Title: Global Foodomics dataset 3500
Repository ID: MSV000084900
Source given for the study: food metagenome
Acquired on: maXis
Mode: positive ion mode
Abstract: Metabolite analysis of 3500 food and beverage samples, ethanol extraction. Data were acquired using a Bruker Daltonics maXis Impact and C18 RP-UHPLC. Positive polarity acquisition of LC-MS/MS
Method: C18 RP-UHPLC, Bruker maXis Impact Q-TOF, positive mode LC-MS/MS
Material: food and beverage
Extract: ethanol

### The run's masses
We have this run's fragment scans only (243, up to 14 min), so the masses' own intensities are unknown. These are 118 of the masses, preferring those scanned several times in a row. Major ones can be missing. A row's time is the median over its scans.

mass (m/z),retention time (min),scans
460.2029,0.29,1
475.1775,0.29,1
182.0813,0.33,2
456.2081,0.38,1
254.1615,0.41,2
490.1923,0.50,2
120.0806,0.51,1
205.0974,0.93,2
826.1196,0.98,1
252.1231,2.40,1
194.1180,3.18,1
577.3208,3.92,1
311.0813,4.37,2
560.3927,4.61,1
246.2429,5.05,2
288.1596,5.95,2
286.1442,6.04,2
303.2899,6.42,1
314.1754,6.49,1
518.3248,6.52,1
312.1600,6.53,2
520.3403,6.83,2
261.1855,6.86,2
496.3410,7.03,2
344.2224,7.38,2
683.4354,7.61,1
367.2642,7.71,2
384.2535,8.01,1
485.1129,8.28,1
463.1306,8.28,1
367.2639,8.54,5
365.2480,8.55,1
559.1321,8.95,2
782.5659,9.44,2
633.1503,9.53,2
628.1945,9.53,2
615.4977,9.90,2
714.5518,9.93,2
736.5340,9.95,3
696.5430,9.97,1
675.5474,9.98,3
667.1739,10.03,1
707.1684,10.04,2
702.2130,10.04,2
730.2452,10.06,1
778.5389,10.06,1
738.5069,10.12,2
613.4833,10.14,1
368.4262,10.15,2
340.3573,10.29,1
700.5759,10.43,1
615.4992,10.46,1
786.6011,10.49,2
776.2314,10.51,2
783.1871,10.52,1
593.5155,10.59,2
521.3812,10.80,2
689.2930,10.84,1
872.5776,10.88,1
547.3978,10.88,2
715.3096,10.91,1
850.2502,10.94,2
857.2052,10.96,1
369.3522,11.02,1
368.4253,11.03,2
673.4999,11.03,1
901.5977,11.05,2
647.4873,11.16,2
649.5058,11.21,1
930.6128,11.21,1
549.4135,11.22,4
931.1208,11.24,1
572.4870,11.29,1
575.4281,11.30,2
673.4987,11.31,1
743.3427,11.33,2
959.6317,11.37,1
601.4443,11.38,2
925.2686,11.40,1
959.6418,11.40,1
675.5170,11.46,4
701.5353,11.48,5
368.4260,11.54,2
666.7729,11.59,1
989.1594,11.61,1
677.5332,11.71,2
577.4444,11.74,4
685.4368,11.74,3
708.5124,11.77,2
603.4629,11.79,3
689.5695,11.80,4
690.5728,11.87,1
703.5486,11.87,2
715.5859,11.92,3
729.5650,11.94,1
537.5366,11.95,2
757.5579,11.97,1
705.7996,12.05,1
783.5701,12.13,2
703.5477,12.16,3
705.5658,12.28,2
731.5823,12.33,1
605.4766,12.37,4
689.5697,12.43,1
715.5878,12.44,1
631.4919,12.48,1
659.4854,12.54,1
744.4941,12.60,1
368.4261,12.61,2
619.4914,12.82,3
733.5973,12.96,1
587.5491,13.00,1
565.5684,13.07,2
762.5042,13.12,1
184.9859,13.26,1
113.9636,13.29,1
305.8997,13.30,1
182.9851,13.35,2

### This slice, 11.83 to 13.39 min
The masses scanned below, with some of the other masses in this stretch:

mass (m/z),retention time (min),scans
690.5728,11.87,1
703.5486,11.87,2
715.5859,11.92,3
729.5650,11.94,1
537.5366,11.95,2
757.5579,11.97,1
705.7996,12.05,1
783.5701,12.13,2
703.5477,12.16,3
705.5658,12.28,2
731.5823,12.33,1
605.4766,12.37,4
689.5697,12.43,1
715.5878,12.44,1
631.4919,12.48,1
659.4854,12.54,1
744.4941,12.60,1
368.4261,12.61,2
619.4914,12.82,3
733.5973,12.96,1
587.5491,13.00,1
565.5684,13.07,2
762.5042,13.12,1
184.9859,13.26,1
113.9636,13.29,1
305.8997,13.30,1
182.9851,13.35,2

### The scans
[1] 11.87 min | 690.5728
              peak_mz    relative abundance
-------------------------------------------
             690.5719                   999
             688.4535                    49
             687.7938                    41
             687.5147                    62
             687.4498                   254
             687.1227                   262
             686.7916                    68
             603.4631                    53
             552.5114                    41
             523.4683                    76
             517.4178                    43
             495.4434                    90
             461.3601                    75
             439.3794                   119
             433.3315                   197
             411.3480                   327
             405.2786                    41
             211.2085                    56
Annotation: Ion formula probably C41H78NaO6+. The selected precursor is its M+1 isotope peak.

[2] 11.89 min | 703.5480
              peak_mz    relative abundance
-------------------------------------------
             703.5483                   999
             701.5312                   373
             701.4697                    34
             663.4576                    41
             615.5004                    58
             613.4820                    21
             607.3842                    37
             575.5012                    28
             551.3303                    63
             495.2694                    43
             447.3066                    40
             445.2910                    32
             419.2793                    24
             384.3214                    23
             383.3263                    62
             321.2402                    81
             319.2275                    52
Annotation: Formula candidates: C38H75N2O9+, score 0.24.

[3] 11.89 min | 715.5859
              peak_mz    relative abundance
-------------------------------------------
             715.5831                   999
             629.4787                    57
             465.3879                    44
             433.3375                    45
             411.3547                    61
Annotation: Ion formula C43H80NaO6+; adduct and structure open. This scan alone may not settle the call.

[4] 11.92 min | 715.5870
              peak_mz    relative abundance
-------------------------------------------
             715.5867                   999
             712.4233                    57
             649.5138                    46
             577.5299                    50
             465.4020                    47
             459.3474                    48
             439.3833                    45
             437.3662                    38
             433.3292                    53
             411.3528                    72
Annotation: Ion formula C43H80NaO6+; adduct and structure open. This scan alone may not settle the call.

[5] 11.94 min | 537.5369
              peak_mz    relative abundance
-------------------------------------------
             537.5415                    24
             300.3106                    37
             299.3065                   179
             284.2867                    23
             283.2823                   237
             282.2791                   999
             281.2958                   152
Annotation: [M+H]+ of C34H68N2O2; a weak lead is N-[2-(hexadecanoylamino)ethyl]hexadecanamide, CCCCCCCCCCCCCCCC(=O)NCCNC(=O)CCCCCCCCCCCCCCC or something close to it. Estimated probability 0.68.
Fragment ions: m/z 281.2958 C18H37N2+ | m/z 282.2791 C18H36NO+ | m/z 299.3065 C18H39N2O+ | m/z 537.5415 C34H69N2O2+ (precursor)

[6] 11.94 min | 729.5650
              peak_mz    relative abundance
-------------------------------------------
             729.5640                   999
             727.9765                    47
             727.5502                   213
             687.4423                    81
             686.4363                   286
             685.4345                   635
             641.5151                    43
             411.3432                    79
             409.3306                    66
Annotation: Ion formula probably C43H78NaO7+. This scan alone may not settle the call.

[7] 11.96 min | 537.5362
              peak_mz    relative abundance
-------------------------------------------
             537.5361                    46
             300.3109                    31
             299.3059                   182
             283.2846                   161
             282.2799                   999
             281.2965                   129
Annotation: [M+H]+ of C34H68N2O2; a weak lead is N-[2-(hexadecanoylamino)ethyl]hexadecanamide, CCCCCCCCCCCCCCCC(=O)NCCNC(=O)CCCCCCCCCCCCCCC or something close to it. Estimated probability 0.68.
Fragment ions: m/z 281.2965 C18H37N2+ | m/z 282.2799 C18H36NO+ | m/z 299.3059 C18H39N2O+ | m/z 537.5361 C34H69N2O2+ (precursor)

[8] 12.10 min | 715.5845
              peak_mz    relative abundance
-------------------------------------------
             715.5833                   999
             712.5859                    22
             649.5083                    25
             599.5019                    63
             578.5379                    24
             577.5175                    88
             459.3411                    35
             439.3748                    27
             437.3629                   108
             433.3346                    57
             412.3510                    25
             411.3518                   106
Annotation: Ion C43H80NaO6+, likely [M+Na]+ of C43H80O6; structure open. This scan alone may not settle the call. Estimated probability 0.88.
Fragment ions: m/z 437.3629 C27H49O4+ | m/z 439.3748 C25H52NaO4+ | m/z 578.5379 C39H71NaO+• | m/z 599.5019 C37H68NaO4+ | m/z 715.5833 C43H80NaO6+ (precursor)

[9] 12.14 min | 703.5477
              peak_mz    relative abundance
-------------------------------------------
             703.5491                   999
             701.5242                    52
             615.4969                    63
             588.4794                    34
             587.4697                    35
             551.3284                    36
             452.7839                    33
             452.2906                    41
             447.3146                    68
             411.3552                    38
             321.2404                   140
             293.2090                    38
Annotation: Ion formula probably C41H76NaO7+.

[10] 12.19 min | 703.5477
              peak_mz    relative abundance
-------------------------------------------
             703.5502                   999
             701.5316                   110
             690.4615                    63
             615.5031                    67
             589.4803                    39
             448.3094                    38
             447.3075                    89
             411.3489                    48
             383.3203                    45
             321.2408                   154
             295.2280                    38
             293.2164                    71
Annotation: Ion formula probably C41H76NaO7+.

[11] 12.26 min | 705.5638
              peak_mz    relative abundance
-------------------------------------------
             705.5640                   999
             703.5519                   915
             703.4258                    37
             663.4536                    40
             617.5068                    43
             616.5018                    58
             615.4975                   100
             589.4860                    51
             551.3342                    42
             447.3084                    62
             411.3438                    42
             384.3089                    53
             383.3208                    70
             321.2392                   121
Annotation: Ion formula probably C41H78NaO7+. This scan alone may not settle the call.

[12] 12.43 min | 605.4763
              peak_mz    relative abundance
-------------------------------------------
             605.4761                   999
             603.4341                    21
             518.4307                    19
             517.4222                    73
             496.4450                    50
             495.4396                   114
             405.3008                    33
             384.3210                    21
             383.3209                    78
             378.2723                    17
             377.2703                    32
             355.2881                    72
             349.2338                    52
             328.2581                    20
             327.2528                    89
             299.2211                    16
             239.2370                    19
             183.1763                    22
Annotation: Ion C35H66NaO6+, likely [M+Na]+ of C35H66O6; structure open. This scan alone may not settle the call. Estimated probability 0.87.
Fragment ions: m/z 239.2370 C16H31O+ | m/z 299.2211 C17H31O4+ | m/z 327.2528 C19H35O4+ | m/z 349.2338 C19H34NaO4+ | m/z 517.4222 C31H58NaO4+ (loss of C4H8O2) | m/z 605.4761 C35H66NaO6+ (precursor)

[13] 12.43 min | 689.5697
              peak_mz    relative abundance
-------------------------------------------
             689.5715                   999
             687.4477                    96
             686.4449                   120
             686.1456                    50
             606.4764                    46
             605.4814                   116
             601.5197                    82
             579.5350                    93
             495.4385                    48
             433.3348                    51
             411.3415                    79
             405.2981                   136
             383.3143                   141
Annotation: Ion C41H78NaO6+, likely [M+Na]+ of C41H78O6; structure open.

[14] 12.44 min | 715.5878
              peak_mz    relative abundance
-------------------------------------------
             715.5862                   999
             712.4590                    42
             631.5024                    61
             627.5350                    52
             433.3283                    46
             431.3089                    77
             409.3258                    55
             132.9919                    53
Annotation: Ion formula probably C43H80NaO6+. This scan alone may not settle the call.

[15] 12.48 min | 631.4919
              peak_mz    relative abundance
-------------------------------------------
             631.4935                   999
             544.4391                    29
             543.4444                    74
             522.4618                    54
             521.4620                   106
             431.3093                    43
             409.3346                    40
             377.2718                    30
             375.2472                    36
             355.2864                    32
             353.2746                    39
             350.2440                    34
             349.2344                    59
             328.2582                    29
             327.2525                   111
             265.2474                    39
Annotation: Ion formula probably C37H68NaO6+. This scan alone may not settle the call.

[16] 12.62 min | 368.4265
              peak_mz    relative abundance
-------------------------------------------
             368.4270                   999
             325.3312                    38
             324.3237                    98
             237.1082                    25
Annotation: Ion formula probably C25H54N+.

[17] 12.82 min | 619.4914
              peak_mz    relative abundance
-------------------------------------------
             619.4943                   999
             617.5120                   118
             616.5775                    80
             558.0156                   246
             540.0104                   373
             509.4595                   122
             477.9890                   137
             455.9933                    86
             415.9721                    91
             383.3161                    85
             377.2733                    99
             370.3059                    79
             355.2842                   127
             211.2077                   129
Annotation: Ion formula probably C36H68NaO6+.

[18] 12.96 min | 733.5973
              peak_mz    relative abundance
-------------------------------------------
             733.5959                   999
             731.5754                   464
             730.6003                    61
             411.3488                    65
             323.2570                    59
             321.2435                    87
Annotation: Ion formula probably C45H81O7+. Another ion of the same compound would help confirm this.

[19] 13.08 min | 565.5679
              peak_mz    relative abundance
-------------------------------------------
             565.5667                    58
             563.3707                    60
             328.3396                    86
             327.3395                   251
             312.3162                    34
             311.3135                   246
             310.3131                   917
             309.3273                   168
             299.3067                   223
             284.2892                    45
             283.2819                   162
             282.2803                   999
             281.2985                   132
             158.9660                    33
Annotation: Ion formula C36H73N2O2+; adduct and structure open. This scan alone may not settle the call.

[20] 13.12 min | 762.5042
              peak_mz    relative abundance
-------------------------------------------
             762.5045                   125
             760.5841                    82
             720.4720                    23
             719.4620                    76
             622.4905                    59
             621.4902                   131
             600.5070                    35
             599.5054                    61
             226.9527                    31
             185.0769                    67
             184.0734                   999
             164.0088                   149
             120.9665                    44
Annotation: Ion formula probably C41H74NNaO8P+. Estimated probability 0.64.
Fragment ions: m/z 164.0088 C2H8NNaO4P+ | m/z 599.5054 C39H67O4+ | m/z 621.4902 C37H68NO4P+• | m/z 719.4620 C39H69NaO8P+ (loss of C2H5N) | m/z 762.5045 C41H74NNaO8P+ (precursor)

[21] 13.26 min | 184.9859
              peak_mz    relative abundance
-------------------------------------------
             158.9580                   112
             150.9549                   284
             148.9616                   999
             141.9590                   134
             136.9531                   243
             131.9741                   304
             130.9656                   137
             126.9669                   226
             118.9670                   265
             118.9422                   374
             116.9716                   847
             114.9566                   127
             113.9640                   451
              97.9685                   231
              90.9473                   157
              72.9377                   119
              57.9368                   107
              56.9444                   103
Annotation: Reads as inorganic or metal-containing ion. Estimated probability 0.80.

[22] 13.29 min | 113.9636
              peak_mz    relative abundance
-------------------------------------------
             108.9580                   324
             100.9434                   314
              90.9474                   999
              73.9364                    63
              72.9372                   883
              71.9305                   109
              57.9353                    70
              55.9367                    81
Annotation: Reads as inorganic or metal-containing ion. Estimated probability 0.80.

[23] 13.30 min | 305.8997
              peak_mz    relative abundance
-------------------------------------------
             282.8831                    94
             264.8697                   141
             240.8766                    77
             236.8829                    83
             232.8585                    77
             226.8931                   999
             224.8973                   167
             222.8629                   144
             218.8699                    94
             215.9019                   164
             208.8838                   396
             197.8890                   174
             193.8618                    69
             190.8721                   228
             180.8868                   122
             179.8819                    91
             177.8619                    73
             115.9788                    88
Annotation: Reads as inorganic or metal-containing ion. Estimated probability 0.80.

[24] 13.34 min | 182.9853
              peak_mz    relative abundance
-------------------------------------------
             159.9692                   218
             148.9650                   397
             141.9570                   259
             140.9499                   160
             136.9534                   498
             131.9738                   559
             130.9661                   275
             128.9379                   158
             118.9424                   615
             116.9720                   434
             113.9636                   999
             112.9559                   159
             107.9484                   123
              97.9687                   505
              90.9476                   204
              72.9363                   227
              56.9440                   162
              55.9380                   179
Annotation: Reads as inorganic or metal-containing ion. Estimated probability 0.80.

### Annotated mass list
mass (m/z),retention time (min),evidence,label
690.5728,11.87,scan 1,perhaps an isotope peak of C41H78NaO6+
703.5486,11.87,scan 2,unassigned
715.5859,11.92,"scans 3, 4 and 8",probably C43H80O6 [M+Na]+
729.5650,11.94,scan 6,tentatively C43H78NaO7+
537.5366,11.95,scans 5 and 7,"tentatively N-[2-(hexadecanoylamino)ethyl]hexadecanamide or an isomer, C34H68N2O2 [M+H]+, usually a lab contaminant"
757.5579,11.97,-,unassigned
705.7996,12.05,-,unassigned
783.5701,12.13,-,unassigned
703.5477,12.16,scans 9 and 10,tentatively C41H76NaO7+
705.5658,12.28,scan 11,tentatively C41H78NaO7+
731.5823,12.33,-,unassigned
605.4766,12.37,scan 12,probably C35H66O6 [M+Na]+
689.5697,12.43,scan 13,probably C41H78O6 [M+Na]+
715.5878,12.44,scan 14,tentatively C43H80NaO6+
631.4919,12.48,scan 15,tentatively C37H68NaO6+
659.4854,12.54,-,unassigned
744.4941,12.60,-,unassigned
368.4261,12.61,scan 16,tentatively C25H54N+
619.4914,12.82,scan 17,tentatively C36H68NaO6+
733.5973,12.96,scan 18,tentatively C45H81O7+
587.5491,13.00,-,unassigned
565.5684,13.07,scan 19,probably C36H73N2O2+
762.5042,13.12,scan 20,tentatively C41H74NNaO8P+
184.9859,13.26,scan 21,probably an inorganic or metal-containing ion
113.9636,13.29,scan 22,probably an inorganic or metal-containing ion
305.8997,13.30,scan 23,probably an inorganic or metal-containing ion
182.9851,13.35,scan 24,probably an inorganic or metal-containing ion